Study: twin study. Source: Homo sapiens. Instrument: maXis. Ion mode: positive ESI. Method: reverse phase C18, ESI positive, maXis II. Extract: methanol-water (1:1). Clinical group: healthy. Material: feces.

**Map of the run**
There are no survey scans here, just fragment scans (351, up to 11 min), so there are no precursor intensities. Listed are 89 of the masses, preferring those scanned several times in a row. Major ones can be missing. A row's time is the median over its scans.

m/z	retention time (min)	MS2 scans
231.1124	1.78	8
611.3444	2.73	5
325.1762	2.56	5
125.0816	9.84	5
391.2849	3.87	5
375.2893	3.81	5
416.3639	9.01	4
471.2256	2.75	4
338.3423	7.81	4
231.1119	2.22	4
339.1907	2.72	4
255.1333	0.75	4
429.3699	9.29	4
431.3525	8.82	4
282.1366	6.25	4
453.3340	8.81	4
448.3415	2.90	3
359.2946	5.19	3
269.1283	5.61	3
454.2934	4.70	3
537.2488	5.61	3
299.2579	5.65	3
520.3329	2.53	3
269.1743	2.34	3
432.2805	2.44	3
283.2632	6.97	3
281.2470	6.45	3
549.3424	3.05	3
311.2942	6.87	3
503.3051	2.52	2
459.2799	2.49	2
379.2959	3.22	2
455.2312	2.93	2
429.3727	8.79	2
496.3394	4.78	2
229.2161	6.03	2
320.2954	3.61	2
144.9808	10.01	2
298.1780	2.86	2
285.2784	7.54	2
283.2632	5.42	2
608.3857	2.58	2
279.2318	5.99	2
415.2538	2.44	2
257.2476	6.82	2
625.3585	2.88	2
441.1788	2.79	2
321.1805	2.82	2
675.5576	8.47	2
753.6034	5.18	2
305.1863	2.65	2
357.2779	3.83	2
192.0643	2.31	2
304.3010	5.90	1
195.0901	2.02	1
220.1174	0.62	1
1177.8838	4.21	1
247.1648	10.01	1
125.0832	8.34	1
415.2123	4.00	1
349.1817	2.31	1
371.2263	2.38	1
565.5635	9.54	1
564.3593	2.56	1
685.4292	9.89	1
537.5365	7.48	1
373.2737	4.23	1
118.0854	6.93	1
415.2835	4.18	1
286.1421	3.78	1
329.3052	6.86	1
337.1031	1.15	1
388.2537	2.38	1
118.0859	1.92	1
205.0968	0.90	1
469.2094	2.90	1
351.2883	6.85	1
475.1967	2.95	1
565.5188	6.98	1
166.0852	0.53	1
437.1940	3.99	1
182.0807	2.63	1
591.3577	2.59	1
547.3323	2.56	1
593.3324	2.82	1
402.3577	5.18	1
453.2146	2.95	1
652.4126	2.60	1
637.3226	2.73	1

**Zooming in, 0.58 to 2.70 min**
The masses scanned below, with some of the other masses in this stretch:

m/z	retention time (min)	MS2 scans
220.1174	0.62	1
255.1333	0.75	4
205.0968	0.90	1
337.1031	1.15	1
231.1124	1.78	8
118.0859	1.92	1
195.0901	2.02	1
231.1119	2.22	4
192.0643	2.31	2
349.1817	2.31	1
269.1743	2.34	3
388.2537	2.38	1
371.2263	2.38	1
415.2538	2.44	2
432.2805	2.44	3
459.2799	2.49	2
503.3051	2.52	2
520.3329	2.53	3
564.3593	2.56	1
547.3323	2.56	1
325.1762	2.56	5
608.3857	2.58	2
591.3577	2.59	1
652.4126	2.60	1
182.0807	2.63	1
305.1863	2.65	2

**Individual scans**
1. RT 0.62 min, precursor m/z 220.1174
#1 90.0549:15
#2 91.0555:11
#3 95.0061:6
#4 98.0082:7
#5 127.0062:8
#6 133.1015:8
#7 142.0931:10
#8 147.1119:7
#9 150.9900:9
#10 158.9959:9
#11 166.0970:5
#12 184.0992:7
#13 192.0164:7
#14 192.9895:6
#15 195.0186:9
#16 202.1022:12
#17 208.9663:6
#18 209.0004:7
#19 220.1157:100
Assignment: Likely formula C9H17NO5 ([M+H]+, ion C9H18NO5+).

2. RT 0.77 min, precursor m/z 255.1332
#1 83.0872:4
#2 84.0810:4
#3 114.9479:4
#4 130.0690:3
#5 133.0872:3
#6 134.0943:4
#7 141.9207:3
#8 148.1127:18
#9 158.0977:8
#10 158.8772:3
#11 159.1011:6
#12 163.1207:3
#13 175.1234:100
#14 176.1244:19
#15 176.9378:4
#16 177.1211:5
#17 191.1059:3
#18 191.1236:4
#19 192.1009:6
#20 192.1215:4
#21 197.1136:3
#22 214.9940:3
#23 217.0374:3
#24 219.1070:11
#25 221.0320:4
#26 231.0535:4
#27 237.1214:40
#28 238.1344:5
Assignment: [M+H]+ of C12H18N2O4, probably pyrraline, NC(CCCCn1c(C=O)ccc1CO)C(=O)O. A better scan would help confirm this. Estimated probability 0.73.
Structure candidates for C12H18N2O4 [M+H]+, most likely first:
  73% pyrraline, NC(CCCCn1c(C=O)ccc1CO)C(=O)O
  27% none of these
Annotated peaks:
  237.1214 = C12H17N2O3+ (loss of H2O)
  192.1009 = C11H14NO2+ (loss of CH5NO2)
  175.1234 = C11H15N2+ (loss of CH4O4)
  159.1011 = C8H15O3+ (loss of C4H4N2O)

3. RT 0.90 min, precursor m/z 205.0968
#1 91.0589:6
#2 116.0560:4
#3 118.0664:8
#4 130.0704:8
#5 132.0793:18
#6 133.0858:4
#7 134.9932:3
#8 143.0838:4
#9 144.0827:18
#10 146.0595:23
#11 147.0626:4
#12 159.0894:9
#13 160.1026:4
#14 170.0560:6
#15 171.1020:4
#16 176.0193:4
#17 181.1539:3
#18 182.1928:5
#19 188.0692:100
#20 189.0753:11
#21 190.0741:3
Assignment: [M+H]+ of C11H12N2O2, probably Tryptophan, NC(Cc1c[nH]c2ccccc12)C(=O)O. Estimated probability 0.87. Likely class: Indoles and derivatives. A better scan would help confirm this.
Structure candidates for C11H12N2O2 [M+H]+, most likely first:
  87% Tryptophan, NC(Cc1c[nH]c2ccccc12)C(=O)O
  13% none of these
Annotated peaks:
  188.0692 = C11H10NO2+ (loss of NH3)
  146.0595 = C9H8NO+ (loss of C2H5NO)
  132.0793 = C9H10N+ from *Cc1c[nH]c2ccccc12

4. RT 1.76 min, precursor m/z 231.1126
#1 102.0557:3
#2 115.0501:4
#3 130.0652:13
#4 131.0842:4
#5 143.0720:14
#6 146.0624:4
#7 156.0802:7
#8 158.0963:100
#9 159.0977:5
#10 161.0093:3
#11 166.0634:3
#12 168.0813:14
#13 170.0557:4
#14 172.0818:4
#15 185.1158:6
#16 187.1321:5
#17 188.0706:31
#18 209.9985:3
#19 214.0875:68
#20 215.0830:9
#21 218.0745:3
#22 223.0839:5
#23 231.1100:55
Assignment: By mass alone: 158.0963 C11H12N+, 156.0802 C11H10N+, 130.0652 C9H8N+.

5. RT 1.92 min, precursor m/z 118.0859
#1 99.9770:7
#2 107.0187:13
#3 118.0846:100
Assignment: Best ion formula, uncertain: C5H12NO2+.

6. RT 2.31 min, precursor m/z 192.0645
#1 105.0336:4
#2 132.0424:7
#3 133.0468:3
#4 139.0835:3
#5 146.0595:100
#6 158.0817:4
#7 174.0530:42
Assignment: [M+H]+ of C10H9NO3; best candidate, uncertain: (2-oxo-2,3-dihydro-1H-indol-3-yl)acetic acid, O=C(O)CC1C(O)=Nc2ccccc21. A better scan would help confirm this. Estimated probability 0.57.
Structure candidates for C10H9NO3 [M+H]+, most likely first:
  57% (2-oxo-2,3-dihydro-1H-indol-3-yl)acetic acid, O=C(O)CC1C(O)=Nc2ccccc21
  4% 5-hydroxyindole-3-acetic acid, O=C(O)Cc1c[nH]c2ccc(O)cc12
  39% none of these
Annotated peaks:
  146.0595 = C9H8NO+ (loss of CH2O2)

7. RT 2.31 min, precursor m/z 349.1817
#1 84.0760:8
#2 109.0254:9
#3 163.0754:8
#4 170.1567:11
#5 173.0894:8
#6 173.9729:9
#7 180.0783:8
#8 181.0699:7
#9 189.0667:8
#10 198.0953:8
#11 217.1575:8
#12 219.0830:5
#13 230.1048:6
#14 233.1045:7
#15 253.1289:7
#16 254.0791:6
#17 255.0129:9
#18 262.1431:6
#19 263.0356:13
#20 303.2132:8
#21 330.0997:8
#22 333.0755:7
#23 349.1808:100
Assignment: Best ion formula, uncertain: C14H30NaO8+. This ion alone may not settle the call.

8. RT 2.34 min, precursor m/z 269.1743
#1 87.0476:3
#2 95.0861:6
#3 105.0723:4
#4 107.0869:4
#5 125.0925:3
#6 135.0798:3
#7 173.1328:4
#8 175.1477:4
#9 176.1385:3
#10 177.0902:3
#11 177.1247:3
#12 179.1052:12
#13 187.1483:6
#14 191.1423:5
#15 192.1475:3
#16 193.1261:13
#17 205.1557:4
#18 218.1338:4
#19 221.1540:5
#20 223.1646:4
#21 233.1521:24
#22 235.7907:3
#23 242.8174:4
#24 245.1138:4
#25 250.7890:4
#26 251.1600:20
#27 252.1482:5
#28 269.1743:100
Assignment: Likely formula C15H24O4 ([M+H]+, ion C15H25O4+).

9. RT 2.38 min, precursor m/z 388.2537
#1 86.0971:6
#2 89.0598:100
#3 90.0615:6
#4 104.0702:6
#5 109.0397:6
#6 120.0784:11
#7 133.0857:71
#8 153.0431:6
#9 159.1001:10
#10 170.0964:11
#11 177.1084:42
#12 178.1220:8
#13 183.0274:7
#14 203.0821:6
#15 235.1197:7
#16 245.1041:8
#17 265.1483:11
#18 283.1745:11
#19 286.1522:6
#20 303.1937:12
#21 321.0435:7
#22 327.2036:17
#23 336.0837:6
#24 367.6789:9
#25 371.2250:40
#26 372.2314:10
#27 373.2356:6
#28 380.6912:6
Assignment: [M+NH4]+ of C16H34O9, probably Octaethylene glycol, OCCOCCOCCOCCOCCOCCOCCOCCO. Estimated probability 0.81. Likely class: Organooxygen compounds.
Structure candidates for C16H34O9 [M+NH4]+, most likely first:
  81% Octaethylene glycol, OCCOCCOCCOCCOCCOCCOCCOCCO
  19% none of these
Annotated peaks:
  371.2250 = C16H35O9+ (loss of NH3)
  283.1745 = C12H27O7+ from *OCCOCCOCCOCCOCCOCCO
  178.1220 = C11H16NO+
  170.0964 = C12H12N+
  159.1001 = C8H15O3+
  133.0857 = C6H13O3+ from *CCOCCOCCO
  89.0598 = C4H9O2+ from *CCOCCO

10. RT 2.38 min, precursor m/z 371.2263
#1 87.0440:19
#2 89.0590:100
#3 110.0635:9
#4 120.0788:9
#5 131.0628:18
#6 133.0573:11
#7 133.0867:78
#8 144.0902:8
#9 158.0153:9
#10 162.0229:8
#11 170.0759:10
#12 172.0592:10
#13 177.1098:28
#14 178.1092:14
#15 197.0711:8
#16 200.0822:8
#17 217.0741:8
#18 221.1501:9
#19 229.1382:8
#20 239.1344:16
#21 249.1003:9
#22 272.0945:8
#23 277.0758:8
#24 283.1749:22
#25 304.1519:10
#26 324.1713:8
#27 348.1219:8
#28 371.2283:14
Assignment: Appears at about the same time as scan 9, and together they fit one molecule, C16H34O9, as [M+NH4]+ there and [M+H]+ here. So this ion is probably C16H35O9+.

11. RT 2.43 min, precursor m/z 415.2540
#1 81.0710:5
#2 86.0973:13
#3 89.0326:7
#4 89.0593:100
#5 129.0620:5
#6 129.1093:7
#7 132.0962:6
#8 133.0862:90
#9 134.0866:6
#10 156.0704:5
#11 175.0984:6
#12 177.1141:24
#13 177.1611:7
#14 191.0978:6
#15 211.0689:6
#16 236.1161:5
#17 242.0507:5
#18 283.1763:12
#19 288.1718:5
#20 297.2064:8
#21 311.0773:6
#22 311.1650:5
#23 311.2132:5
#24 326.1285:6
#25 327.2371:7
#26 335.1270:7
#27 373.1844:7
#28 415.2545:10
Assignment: By mass alone: 133.0862 C6H13O3+, 89.0593 C4H9O2+.

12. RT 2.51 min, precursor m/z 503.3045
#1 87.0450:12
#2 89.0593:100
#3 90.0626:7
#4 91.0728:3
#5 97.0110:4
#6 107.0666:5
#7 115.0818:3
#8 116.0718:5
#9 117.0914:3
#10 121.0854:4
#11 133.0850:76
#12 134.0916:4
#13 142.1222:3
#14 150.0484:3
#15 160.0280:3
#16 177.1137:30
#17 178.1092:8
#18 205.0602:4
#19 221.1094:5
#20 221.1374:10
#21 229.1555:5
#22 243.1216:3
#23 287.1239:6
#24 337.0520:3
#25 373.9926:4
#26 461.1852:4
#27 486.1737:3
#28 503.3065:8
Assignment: [M+H]+ of C22H46O12, probably undecaethylene glycol, OCCOCCOCCOCCOCCOCCOCCOCCOCCOCCOCCO. Estimated probability 0.77. Likely class: Organooxygen compounds. A better scan would help confirm this.
Structure candidates for C22H46O12 [M+H]+, most likely first:
  77% undecaethylene glycol, OCCOCCOCCOCCOCCOCCOCCOCCOCCOCCOCCO
  23% none of these
Annotated peaks:
  503.3065 = C22H47O12+ (precursor)
  221.1374 = C10H21O5+ from *CCOCCOCCOCCOCCO
  133.0850 = C6H13O3+ from *CCOCCOCCO
  89.0593 = C4H9O2+ from *CCOCCO

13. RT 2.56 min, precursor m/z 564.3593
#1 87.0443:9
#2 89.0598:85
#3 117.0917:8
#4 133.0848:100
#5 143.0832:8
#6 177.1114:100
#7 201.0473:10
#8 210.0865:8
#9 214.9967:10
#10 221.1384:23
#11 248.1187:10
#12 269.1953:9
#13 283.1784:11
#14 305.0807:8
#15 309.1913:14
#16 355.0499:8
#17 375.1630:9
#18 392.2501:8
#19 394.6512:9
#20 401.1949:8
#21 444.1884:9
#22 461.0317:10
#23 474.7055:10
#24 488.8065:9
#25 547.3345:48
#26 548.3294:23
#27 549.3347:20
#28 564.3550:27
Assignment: [M+NH4]+ of C24H50O13, probably dodecaethylene glycol, OCCOCCOCCOCCOCCOCCOCCOCCOCCOCCOCCOCCO. Estimated probability 0.78.
Structure candidates for C24H50O13 [M+NH4]+, most likely first:
  78% dodecaethylene glycol, OCCOCCOCCOCCOCCOCCOCCOCCOCCOCCOCCOCCO
  22% none of these
Annotated peaks:
  564.3550 = C24H54NO13+ (precursor)
  309.1913 = C14H29O7+ from *CCOCCOCCOCCOCCOCCOCCO
  283.1784 = C15H25NO4+•
  221.1384 = C10H21O5+ from *CCOCCOCCOCCOCCO
  177.1114 = C8H17O4+ from *CCOCCOCCOCCO
  133.0848 = C6H13O3+ from *CCOCCOCCO
  89.0598 = C4H9O2+ from *CCOCCO
  87.0443 = C4H7O2+

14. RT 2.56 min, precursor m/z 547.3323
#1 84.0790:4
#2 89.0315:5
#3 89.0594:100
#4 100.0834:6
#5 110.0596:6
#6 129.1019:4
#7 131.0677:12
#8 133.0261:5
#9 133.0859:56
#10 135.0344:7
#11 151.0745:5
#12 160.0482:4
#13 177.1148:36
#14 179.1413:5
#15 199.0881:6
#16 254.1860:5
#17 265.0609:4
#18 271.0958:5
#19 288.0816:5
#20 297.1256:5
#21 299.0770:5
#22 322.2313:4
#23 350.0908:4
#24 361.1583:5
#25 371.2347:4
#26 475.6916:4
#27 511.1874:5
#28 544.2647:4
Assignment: Elutes with scan 13, and together they fit one molecule, C24H50O13, as [M+NH4]+ there and [M+H]+ here. [M+H]+ of C24H50O13, probably dodecaethylene glycol, OCCOCCOCCOCCOCCOCCOCCOCCOCCOCCOCCOCCO. Estimated probability 0.81. Likely class: Organooxygen compounds.
Structure candidates for C24H50O13 [M+H]+, most likely first:
  81% dodecaethylene glycol, OCCOCCOCCOCCOCCOCCOCCOCCOCCOCCOCCOCCO
  6% OCCOCCOCCOCCOCCOCCCCOCCOCCOCCOCCOCCOO
  13% none of these
Annotated peaks:
  271.0958 = C16H15O4+
  179.1413 = C12H19O+
  151.0745 = C9H11O2+
  133.0859 = C6H13O3+ from *CCOCCOCCO
  89.0594 = C4H9O2+ from *CCOCCO

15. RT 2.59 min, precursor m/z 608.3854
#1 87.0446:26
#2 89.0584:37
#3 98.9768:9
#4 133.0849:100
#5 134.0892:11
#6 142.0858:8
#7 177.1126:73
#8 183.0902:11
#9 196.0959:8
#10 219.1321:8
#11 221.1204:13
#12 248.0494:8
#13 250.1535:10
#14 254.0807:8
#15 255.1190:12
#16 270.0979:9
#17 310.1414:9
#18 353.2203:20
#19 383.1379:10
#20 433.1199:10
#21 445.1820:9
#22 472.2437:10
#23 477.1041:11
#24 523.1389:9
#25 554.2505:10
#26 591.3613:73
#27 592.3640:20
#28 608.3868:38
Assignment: [M+NH4]+ of C26H54O14, probably HO-PEG13-OH, OCCOCCOCCOCCOCCOCCOCCOCCOCCOCCOCCOCCOCCO. Estimated probability 0.85. Likely class: Organooxygen compounds.
Structure candidates for C26H54O14 [M+NH4]+, most likely first:
  85% HO-PEG13-OH, OCCOCCOCCOCCOCCOCCOCCOCCOCCOCCOCCOCCOCCO
  15% none of these
Annotated peaks:
  608.3868 = C26H58NO14+ (precursor)
  310.1414 = C19H20NO3+
  270.0979 = C12H16NO6+
  254.0807 = C15H12NO3+
  221.1204 = C16H15N+•
  196.0959 = C10H14NO3+
  177.1126 = C8H17O4+ from *CCOCCOCCOCCO
  133.0849 = C6H13O3+ from *CCOCCOCCO
  89.0584 = C4H9O2+ from *CCOCCO
  87.0446 = C4H7O2+

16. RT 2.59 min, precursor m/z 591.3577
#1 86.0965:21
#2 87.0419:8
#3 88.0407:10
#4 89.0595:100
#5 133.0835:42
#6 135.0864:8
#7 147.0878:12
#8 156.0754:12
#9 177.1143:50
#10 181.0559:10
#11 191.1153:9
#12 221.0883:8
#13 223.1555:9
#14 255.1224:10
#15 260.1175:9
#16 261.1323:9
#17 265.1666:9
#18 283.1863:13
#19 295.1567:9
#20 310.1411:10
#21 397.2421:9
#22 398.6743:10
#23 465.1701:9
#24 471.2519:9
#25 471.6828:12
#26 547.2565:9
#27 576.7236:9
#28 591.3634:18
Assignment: Elutes with scan 15, and the two masses fit one molecule, C26H54O14, as [M+NH4]+ there and [M+H]+ here. Going by this scan only: By mass alone: 89.0595 C4H9O2+, 86.0965 C5H12N+.

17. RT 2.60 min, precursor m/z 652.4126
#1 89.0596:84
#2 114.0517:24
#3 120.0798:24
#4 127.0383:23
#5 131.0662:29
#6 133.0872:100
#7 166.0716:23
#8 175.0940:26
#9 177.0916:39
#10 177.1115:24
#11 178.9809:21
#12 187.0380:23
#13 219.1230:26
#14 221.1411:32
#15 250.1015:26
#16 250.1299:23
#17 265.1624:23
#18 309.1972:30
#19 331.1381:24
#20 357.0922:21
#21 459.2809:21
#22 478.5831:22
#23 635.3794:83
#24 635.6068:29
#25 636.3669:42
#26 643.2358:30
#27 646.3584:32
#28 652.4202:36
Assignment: Best ion formula, uncertain: C28H62NO15+.

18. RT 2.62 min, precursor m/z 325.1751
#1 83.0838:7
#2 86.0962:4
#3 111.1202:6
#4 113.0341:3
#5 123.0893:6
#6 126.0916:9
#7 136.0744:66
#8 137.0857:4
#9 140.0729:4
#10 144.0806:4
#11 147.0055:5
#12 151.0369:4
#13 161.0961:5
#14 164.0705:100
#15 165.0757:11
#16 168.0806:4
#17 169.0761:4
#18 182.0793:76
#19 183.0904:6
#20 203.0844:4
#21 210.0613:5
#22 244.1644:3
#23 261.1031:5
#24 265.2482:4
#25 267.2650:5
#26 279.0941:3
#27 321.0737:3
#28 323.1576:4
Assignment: Best ion formula, uncertain: C16H25N2O5+. A better scan would help confirm this. Estimated probability 0.70.
Annotated peaks:
  169.0761 = C11H9N2+
  164.0705 = C9H10NO2+
  161.0961 = C11H13O+
  144.0806 = C10H10N+
  136.0744 = C8H10NO+
  126.0916 = C7H12NO+
  86.0962 = C5H12N+

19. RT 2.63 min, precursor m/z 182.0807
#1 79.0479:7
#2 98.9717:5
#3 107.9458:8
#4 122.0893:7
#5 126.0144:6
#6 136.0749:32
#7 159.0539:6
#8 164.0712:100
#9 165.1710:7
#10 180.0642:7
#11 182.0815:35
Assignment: Ion formula C9H12NO3+; adduct and structure open. A better scan would help confirm this.

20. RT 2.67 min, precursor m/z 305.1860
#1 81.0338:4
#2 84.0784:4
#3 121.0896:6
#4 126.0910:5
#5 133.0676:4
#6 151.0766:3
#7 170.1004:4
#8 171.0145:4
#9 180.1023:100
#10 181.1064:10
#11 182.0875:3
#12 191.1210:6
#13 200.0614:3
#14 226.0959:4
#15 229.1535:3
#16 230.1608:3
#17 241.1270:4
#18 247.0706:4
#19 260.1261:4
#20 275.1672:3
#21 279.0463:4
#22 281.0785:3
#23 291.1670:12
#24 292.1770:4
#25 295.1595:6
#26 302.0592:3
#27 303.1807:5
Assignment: Likely formula C17H24N2O3 ([M+H]+, ion C17H25N2O3+). Estimated probability 0.79.
Annotated peaks:
  260.1261 = C15H18NO3+ (loss of C2H7N)
  180.1023 = C10H14NO2+
  126.0910 = C7H12NO+

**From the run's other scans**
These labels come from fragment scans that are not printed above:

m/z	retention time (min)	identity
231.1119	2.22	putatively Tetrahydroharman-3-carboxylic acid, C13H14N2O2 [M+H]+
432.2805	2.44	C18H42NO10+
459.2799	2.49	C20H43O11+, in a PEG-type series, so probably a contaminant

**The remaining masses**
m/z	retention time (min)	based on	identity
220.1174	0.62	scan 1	probably C9H17NO5 [M+H]+
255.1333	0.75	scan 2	likely pyrraline, C12H18N2O4 [M+H]+
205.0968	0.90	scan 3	likely Tryptophan, C11H12N2O2 [M+H]+
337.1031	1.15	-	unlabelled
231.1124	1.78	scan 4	unlabelled
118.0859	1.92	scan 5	tentatively C5H12NO2+
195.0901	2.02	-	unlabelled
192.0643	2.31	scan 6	tentatively (2-oxo-2,3-dihydro-1H-indol-3-yl)acetic acid, C10H9NO3 [M+H]+
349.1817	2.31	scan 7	tentatively C14H30NaO8+
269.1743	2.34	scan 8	probably C15H24O4 [M+H]+
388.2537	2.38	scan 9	likely Octaethylene glycol, C16H34O9 [M+NH4]+, usually a lab contaminant
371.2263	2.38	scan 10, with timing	probably [M+H]+ of the molecule that gives 388.2537 (likely Octaethylene glycol), usually a lab contaminant
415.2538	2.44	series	probably a PEG-type polymer or detergent, one of a series 44.026 Da apart in neutral mass
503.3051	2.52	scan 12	likely undecaethylene glycol, C22H46O12 [M+H]+, usually a lab contaminant
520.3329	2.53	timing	probably [M+NH4]+ of the molecule that gives 503.3051 (likely undecaethylene glycol), usually a lab contaminant
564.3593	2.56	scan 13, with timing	probably [M+NH4]+ of the molecule that gives 547.3323 (likely dodecaethylene glycol), usually a lab contaminant
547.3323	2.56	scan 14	likely dodecaethylene glycol, C24H50O13 [M+H]+, usually a lab contaminant
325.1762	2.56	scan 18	tentatively C16H25N2O5+
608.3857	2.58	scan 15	likely HO-PEG13-OH, C26H54O14 [M+NH4]+, usually a lab contaminant
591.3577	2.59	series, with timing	probably [M+H]+ of the molecule that gives 608.3857 (likely HO-PEG13-OH), usually a lab contaminant
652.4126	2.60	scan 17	tentatively C28H62NO15+
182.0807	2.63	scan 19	probably C9H12NO3+
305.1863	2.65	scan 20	probably C17H24N2O3 [M+H]+

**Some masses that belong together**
- At 2.38 min, 2 masses probably come from one molecule, likely Octaethylene glycol (C16H34O9), usually a lab contaminant: 388.2537 [M+NH4]+ and 371.2263 [M+H]+.
- At 2.52 min, 2 masses probably come from one molecule, likely undecaethylene glycol (C22H46O12), usually a lab contaminant: 503.3051 [M+H]+ and 520.3329 [M+NH4]+.
- At 2.56 min, 2 masses probably come from one molecule, likely dodecaethylene glycol (C24H50O13), usually a lab contaminant: 547.3323 [M+H]+ and 564.3593 [M+NH4]+.
- At 2.58 min, 2 masses probably come from one molecule, likely HO-PEG13-OH (C26H54O14), usually a lab contaminant: 608.3857 [M+NH4]+ and 591.3577 [M+H]+.